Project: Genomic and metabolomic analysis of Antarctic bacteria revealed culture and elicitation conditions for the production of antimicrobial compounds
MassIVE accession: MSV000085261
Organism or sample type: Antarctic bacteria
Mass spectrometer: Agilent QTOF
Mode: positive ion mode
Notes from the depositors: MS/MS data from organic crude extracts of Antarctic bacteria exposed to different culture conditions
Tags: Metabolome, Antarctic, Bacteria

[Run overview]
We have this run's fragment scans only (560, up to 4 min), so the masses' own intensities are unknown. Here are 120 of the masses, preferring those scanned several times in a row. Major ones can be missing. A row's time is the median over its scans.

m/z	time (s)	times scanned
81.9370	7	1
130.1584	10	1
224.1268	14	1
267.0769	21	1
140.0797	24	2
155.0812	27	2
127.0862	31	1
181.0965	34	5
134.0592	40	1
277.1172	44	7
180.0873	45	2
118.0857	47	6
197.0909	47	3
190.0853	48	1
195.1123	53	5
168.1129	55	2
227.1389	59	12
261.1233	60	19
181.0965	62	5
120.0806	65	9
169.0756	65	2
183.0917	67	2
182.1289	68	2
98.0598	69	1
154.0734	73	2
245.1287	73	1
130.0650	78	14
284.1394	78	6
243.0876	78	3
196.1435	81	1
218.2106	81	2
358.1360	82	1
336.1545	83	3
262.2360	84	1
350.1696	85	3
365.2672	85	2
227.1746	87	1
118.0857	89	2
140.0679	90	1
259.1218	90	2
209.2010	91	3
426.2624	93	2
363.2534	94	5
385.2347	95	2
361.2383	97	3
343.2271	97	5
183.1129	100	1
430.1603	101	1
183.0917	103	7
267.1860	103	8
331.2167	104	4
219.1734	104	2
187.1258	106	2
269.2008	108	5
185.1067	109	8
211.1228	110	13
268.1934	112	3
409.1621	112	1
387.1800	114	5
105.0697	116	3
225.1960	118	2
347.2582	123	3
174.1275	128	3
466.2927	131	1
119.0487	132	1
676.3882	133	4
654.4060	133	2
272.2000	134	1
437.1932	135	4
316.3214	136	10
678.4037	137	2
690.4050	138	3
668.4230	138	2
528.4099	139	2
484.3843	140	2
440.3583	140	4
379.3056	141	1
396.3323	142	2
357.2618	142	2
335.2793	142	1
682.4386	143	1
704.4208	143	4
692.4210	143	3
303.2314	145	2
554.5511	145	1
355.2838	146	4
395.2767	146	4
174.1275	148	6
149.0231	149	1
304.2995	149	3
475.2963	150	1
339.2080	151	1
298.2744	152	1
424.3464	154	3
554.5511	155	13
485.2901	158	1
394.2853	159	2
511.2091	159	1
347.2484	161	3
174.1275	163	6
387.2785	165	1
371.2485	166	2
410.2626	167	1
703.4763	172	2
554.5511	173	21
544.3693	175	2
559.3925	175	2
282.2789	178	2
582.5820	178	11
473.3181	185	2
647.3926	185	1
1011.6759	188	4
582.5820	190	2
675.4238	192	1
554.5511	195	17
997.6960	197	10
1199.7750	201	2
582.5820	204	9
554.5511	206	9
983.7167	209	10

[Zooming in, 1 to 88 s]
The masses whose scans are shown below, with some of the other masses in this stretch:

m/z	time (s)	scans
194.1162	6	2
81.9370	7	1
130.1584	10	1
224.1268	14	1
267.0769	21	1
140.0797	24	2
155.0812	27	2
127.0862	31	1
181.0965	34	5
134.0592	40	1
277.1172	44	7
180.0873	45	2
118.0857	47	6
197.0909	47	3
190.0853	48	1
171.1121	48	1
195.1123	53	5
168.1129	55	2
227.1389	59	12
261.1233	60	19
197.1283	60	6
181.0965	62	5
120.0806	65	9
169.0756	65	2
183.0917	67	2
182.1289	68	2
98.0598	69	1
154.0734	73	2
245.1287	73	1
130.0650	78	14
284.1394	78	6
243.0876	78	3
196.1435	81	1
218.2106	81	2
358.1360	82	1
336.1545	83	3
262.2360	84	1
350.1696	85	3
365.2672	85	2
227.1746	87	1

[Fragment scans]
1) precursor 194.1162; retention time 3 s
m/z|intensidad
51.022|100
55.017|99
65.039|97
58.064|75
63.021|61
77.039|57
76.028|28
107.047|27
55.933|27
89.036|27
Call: Best ion formula, uncertain: C11H16NO2+.
Peak formulas, by exact mass: m/z 107.047 C7H7O+ (loss of C4H9NO); m/z 77.039 C6H5+; m/z 65.039 C5H5+; m/z 63.021 C5H3+; m/z 58.064 C3H8N+; m/z 55.017 C3H3O+; m/z 51.022 C4H3+
Structure candidates for C11H15NO2 [M+H]+, most likely first: 0.48 3,4-Methylenedioxy-N-methylamphetamine (MDMA), CNC(C)Cc1ccc2c(c1)OCO2; 0.52 something else

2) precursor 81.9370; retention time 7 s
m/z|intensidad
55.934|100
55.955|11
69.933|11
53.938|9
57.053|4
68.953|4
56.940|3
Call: Likely inorganic or metal-containing ion.

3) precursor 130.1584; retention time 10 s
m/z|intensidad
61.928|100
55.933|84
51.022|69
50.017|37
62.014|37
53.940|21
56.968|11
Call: Best ion formula, uncertain: C8H20N+. This scan alone may not settle the call. Much of the strong signal is not assigned to this ion.

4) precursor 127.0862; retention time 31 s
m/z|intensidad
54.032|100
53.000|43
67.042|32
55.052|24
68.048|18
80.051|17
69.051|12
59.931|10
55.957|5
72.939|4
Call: C6H11N2O+; most likely C6H10N2O as [M+H]+. No structure assigned.
Peak formulas, by exact mass: m/z 68.048 C4H6N+ (loss of C2H5NO); m/z 54.032 C3H4N+ (loss of C3H7NO)

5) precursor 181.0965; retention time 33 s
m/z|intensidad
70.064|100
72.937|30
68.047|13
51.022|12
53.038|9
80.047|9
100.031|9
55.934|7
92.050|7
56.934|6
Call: Ion formula C9H13N2O2+; adduct and structure open.
Peak formulas, by exact mass: m/z 92.050 C6H6N+ (loss of C3H7NO2); m/z 70.064 C4H8N+; m/z 53.038 C4H5+; m/z 51.022 C4H3+

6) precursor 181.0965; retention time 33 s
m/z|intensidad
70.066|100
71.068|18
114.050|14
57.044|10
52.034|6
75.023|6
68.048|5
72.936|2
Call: Ion formula C9H13N2O2+; adduct and structure open.
Peak formulas, by exact mass: m/z 70.066 C4H8N+; m/z 68.048 C4H6N+; m/z 57.044 C2H5N2+

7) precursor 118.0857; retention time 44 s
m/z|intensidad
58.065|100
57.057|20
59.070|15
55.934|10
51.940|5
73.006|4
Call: Ion formula C5H12NO2+; adduct and structure open. Class: Carboxylic acids and derivatives.
Peak formulas, by exact mass: m/z 58.065 C3H8N+ (loss of C2H4O2)

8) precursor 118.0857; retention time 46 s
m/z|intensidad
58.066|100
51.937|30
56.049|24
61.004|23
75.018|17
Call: Ion formula C5H12NO2+; adduct and structure open.
Peak formulas, by exact mass: m/z 58.066 C3H8N+ (loss of C2H4O2); m/z 56.049 C3H6N+ (loss of C2H6O2)

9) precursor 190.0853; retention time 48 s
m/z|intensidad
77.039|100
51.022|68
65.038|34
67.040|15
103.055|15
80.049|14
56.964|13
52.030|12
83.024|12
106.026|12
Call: Ion formula C11H12NO2+; adduct and structure open.
Peak formulas, by exact mass: m/z 103.055 C8H7+ (loss of C3H5NO2); m/z 80.049 C5H6N+; m/z 77.039 C6H5+; m/z 65.038 C5H5+; m/z 51.022 C4H3+

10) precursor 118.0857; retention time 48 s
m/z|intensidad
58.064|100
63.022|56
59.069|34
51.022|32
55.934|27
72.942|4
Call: Ion formula C5H12NO2+; adduct and structure open.
Peak formulas, by exact mass: m/z 58.064 C3H8N+ (loss of C2H4O2); m/z 51.022 C4H3+

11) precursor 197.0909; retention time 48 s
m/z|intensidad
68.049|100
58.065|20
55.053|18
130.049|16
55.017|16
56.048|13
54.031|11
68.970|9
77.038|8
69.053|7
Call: Ion formula C9H13N2O3+; adduct and structure open.
Peak formulas, by exact mass: m/z 130.049 C5H8NO3+ (loss of C4H5N); m/z 77.038 C6H5+; m/z 68.049 C4H6N+; m/z 58.065 C3H8N+; m/z 56.048 C3H6N+; m/z 55.053 C4H7+; m/z 55.017 C3H3O+

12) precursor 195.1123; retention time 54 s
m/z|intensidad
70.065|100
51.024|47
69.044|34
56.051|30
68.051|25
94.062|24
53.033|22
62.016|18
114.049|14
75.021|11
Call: Best ion formula, uncertain: C10H15N2O2+.
Peak formulas, by exact mass: m/z 70.065 C4H8N+; m/z 69.044 C3H5N2+; m/z 68.051 C4H6N+; m/z 51.024 C4H3+
Structure candidates for C10H14N2O2 [M+H]+, most likely first: 0.16 O=C1C2CCCN2C(=O)C2CCCN12; 0.84 something else

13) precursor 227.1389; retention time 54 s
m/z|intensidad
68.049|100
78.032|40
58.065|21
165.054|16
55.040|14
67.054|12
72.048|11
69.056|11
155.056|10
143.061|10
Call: Tentatively cyclo(L-Leu-L-4-Hyp), CC(C)CC1NC(=O)C2CC(O)CN2C1=O or a related isomer (C11H18N2O3, [M+H]+). Class: Carboxylic acids and derivatives. This scan alone may not settle the call.
Peak formulas, by exact mass: m/z 143.061 C9H7N2+; m/z 78.032 C5H4N+; m/z 68.049 C4H6N+; m/z 67.054 C5H7+; m/z 58.065 C3H8N+
Structure candidates for C11H18N2O3 [M+H]+, most likely first: 0.21 cyclo(L-Leu-L-4-Hyp), CC(C)CC1NC(=O)C2CC(O)CN2C1=O; 0.05 CC(C)CC1NC(=O)C2C(O)CCN2C1=O; 0.04 CCC(C)C1NC(=O)C2CC(O)CN2C1=O; 0.04 CCC(C)C1NC(=O)C2C(O)CCN2C1=O; 0.66 something else

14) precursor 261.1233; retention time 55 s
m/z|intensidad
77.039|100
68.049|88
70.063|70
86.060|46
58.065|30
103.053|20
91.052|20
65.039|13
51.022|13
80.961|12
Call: Tentatively cyclo(tyrosyl-prolyl), O=C1NC(Cc2ccc(O)cc2)C(=O)N2CCCC12 or a related isomer (C14H16N2O3, [M+H]+). Class: Carboxylic acids and derivatives.
Peak formulas, by exact mass: m/z 103.053 C8H7+; m/z 91.052 C7H7+; m/z 86.060 C4H8NO+; m/z 77.039 C6H5+; m/z 70.063 C4H8N+; m/z 68.049 C4H6N+; m/z 65.039 C5H5+; m/z 58.065 C3H8N+; m/z 51.022 C4H3+

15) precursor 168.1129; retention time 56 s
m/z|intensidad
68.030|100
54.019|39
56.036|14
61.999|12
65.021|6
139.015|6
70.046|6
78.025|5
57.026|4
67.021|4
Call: Best ion formula, uncertain: C8H14N3O+. This scan alone may not settle the call. Much of the strong signal is not assigned to this ion.

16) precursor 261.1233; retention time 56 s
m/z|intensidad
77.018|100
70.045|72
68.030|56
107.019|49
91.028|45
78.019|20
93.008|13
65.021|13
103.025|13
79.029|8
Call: Ion formula C14H17N2O3+; adduct and structure open. This scan alone may not settle the call. Much of the strong signal is not assigned to this ion.

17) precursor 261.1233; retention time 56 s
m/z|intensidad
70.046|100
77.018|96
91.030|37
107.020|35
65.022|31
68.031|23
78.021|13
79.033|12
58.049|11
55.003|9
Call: Ion formula C14H17N2O3+; adduct and structure open. This scan alone may not settle the call. Much of the strong signal is not assigned to this ion.

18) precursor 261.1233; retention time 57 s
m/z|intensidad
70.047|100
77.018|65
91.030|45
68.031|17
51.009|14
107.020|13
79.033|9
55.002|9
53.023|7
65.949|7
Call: Ion formula C14H17N2O3+; adduct and structure open. This scan alone may not settle the call. Much of the strong signal is not assigned to this ion.

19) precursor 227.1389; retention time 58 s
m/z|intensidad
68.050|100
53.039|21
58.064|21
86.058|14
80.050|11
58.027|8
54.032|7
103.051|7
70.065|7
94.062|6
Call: Tentatively cyclo(L-Leu-L-4-Hyp), CC(C)CC1NC(=O)C2CC(O)CN2C1=O or a related isomer (C11H18N2O3, [M+H]+). Class: Carboxylic acids and derivatives.
Peak formulas, by exact mass: m/z 103.051 C3H7N2O2+; m/z 86.058 C4H8NO+; m/z 80.050 C5H6N+; m/z 70.065 C4H8N+; m/z 68.050 C4H6N+; m/z 58.064 C3H8N+; m/z 58.027 C2H4NO+; m/z 54.032 C3H4N+; m/z 53.039 C4H5+
Structure candidates for C11H18N2O3 [M+H]+, most likely first: 0.22 cyclo(L-Leu-L-4-Hyp), CC(C)CC1NC(=O)C2CC(O)CN2C1=O; 0.06 CC(C)CC1NC(=O)C2C(O)CCN2C1=O; 0.04 CCC(C)C1NC(=O)C2CC(O)CN2C1=O; 0.04 CCC(C)C1NC(=O)C2C(O)CCN2C1=O; 0.64 something else

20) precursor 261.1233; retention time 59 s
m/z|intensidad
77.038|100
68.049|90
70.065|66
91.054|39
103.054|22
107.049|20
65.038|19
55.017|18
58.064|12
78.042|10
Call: Tentatively cyclo(tyrosyl-prolyl), O=C1NC(Cc2ccc(O)cc2)C(=O)N2CCCC12 or a related isomer (C14H16N2O3, [M+H]+). Class: Carboxylic acids and derivatives.
Peak formulas, by exact mass: m/z 107.049 C7H7O+; m/z 103.054 C8H7+; m/z 91.054 C7H7+; m/z 77.038 C6H5+; m/z 70.065 C4H8N+; m/z 68.049 C4H6N+; m/z 65.038 C5H5+; m/z 58.064 C3H8N+; m/z 55.017 C3H3O+

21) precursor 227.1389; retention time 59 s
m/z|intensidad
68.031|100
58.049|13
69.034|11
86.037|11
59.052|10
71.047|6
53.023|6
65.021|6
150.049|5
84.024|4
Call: Best ion formula, uncertain: C11H19N2O3+. This scan alone may not settle the call. Much of the strong signal is not assigned to this ion.

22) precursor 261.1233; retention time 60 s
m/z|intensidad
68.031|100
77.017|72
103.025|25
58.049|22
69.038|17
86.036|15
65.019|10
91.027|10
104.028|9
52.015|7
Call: Ion formula C14H17N2O3+; adduct and structure open. This scan alone may not settle the call. Much of the strong signal is not assigned to this ion.

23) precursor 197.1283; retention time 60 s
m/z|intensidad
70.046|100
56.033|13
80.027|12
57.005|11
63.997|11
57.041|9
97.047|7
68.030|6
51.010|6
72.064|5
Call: Best ion formula, uncertain: C10H17N2O2+. This scan alone may not settle the call. Much of the strong signal is not assigned to this ion.

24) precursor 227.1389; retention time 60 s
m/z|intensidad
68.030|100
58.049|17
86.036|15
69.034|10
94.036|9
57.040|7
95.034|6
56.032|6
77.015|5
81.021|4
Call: Best ion formula, uncertain: C11H19N2O3+. This scan alone may not settle the call. Much of the strong signal is not assigned to this ion.

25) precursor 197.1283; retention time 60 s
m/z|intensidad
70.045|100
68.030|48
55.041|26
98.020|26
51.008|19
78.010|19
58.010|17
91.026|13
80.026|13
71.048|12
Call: Best ion formula, uncertain: C10H17N2O2+. This scan alone may not settle the call. Much of the strong signal is not assigned to this ion.

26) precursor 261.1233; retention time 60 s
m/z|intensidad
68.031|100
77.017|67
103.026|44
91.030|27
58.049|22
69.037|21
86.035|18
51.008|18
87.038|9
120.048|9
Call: Ion formula C14H17N2O3+; adduct and structure open. This scan alone may not settle the call. Much of the strong signal is not assigned to this ion.

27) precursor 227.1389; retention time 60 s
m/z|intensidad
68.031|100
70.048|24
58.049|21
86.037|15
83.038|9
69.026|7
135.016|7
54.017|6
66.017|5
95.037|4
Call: Best ion formula, uncertain: C11H19N2O3+. This scan alone may not settle the call. Much of the strong signal is not assigned to this ion.

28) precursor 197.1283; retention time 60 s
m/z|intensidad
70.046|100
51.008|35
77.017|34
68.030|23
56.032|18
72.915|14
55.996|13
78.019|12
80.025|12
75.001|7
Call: Best ion formula, uncertain: C10H17N2O2+. This scan alone may not settle the call. Much of the strong signal is not assigned to this ion.

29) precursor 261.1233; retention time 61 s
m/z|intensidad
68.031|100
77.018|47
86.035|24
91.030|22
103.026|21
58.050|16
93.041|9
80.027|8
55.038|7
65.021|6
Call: Ion formula C14H17N2O3+; adduct and structure open. This scan alone may not settle the call. Much of the strong signal is not assigned to this ion.

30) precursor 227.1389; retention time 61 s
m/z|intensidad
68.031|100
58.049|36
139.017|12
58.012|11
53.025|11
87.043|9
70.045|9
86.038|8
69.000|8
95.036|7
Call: Best ion formula, uncertain: C11H19N2O3+. This scan alone may not settle the call. Much of the strong signal is not assigned to this ion.

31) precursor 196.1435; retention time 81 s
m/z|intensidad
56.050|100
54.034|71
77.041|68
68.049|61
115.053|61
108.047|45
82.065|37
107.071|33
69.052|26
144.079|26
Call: Small ions: 82.065 C5H8N+, 56.050 C3H6N+, 54.034 C3H4N+.

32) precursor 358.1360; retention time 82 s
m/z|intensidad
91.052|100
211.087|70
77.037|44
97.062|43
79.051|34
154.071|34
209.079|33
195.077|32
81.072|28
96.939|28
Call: Unassigned.

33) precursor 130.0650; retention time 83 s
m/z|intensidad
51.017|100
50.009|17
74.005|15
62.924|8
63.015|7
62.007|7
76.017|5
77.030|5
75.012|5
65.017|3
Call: Best ion formula, uncertain: C9H8N+. Much of the strong signal is not assigned to this ion.

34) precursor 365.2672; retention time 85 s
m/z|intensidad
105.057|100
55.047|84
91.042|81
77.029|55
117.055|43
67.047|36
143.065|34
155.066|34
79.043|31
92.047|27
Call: Ion formula C22H37O4+; adduct and structure open. This scan alone may not settle the call. Much of the strong signal is not assigned to this ion.

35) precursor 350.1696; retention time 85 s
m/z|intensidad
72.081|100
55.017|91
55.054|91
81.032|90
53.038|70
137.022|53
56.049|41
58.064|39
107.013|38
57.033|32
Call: Small ions: 72.081 C4H10N+, 58.064 C3H8N+, 57.033 C3H5O+, 56.049 C3H6N+, 55.054 C4H7+, 55.017 C3H3O+. Candidate ion formulas, none certain: C17H24N3O5+, score 0.26.

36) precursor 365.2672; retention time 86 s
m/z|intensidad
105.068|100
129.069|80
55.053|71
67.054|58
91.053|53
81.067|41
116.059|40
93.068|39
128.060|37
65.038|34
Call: Ion formula C22H37O4+; adduct and structure open.
Peak formulas, by exact mass: m/z 129.069 C10H9+; m/z 105.068 C8H9+; m/z 93.068 C7H9+; m/z 91.053 C7H7+; m/z 67.054 C5H7+; m/z 65.038 C5H5+; m/z 55.053 C4H7+

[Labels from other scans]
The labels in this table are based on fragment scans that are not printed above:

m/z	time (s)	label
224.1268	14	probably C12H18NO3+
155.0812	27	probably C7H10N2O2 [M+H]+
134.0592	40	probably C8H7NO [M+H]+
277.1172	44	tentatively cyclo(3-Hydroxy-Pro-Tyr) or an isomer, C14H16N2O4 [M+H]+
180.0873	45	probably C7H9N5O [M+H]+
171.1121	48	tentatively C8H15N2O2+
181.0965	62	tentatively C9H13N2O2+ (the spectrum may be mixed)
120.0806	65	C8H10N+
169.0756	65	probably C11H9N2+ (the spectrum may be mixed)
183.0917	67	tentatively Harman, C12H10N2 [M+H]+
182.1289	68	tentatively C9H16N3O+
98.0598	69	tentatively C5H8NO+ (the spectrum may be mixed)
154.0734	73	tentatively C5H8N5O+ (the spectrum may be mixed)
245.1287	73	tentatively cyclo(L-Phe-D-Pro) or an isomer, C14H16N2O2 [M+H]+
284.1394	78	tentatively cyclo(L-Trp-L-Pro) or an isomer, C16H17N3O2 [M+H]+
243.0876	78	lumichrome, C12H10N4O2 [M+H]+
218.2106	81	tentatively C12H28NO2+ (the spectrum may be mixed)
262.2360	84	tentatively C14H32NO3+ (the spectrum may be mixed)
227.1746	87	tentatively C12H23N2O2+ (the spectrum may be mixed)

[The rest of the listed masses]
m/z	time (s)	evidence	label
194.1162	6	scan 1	tentatively C11H16NO2+
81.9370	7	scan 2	probably an inorganic or metal-containing ion
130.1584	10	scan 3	tentatively C8H20N+ (the spectrum may be mixed)
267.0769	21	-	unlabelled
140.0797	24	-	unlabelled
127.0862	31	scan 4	probably C6H10N2O [M+H]+
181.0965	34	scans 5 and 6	C9H13N2O2+
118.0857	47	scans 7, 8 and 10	C5H12NO2+
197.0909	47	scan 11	C9H13N2O3+
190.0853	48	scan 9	C11H12NO2+
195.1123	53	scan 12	tentatively C10H15N2O2+
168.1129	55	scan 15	tentatively C8H14N3O+ (the spectrum may be mixed)
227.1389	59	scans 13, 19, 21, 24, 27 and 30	tentatively cyclo(L-Leu-L-4-Hyp) or an isomer, C11H18N2O3 [M+H]+
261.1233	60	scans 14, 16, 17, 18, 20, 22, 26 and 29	tentatively cyclo(tyrosyl-prolyl) or an isomer, C14H16N2O3 [M+H]+
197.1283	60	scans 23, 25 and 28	tentatively C10H17N2O2+ (the spectrum may be mixed)
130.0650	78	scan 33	tentatively C9H8N+ (the spectrum may be mixed)
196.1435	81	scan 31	unlabelled
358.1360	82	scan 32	unlabelled
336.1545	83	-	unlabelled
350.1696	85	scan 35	unlabelled
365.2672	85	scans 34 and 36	probably C22H37O4+ (the spectrum may be mixed)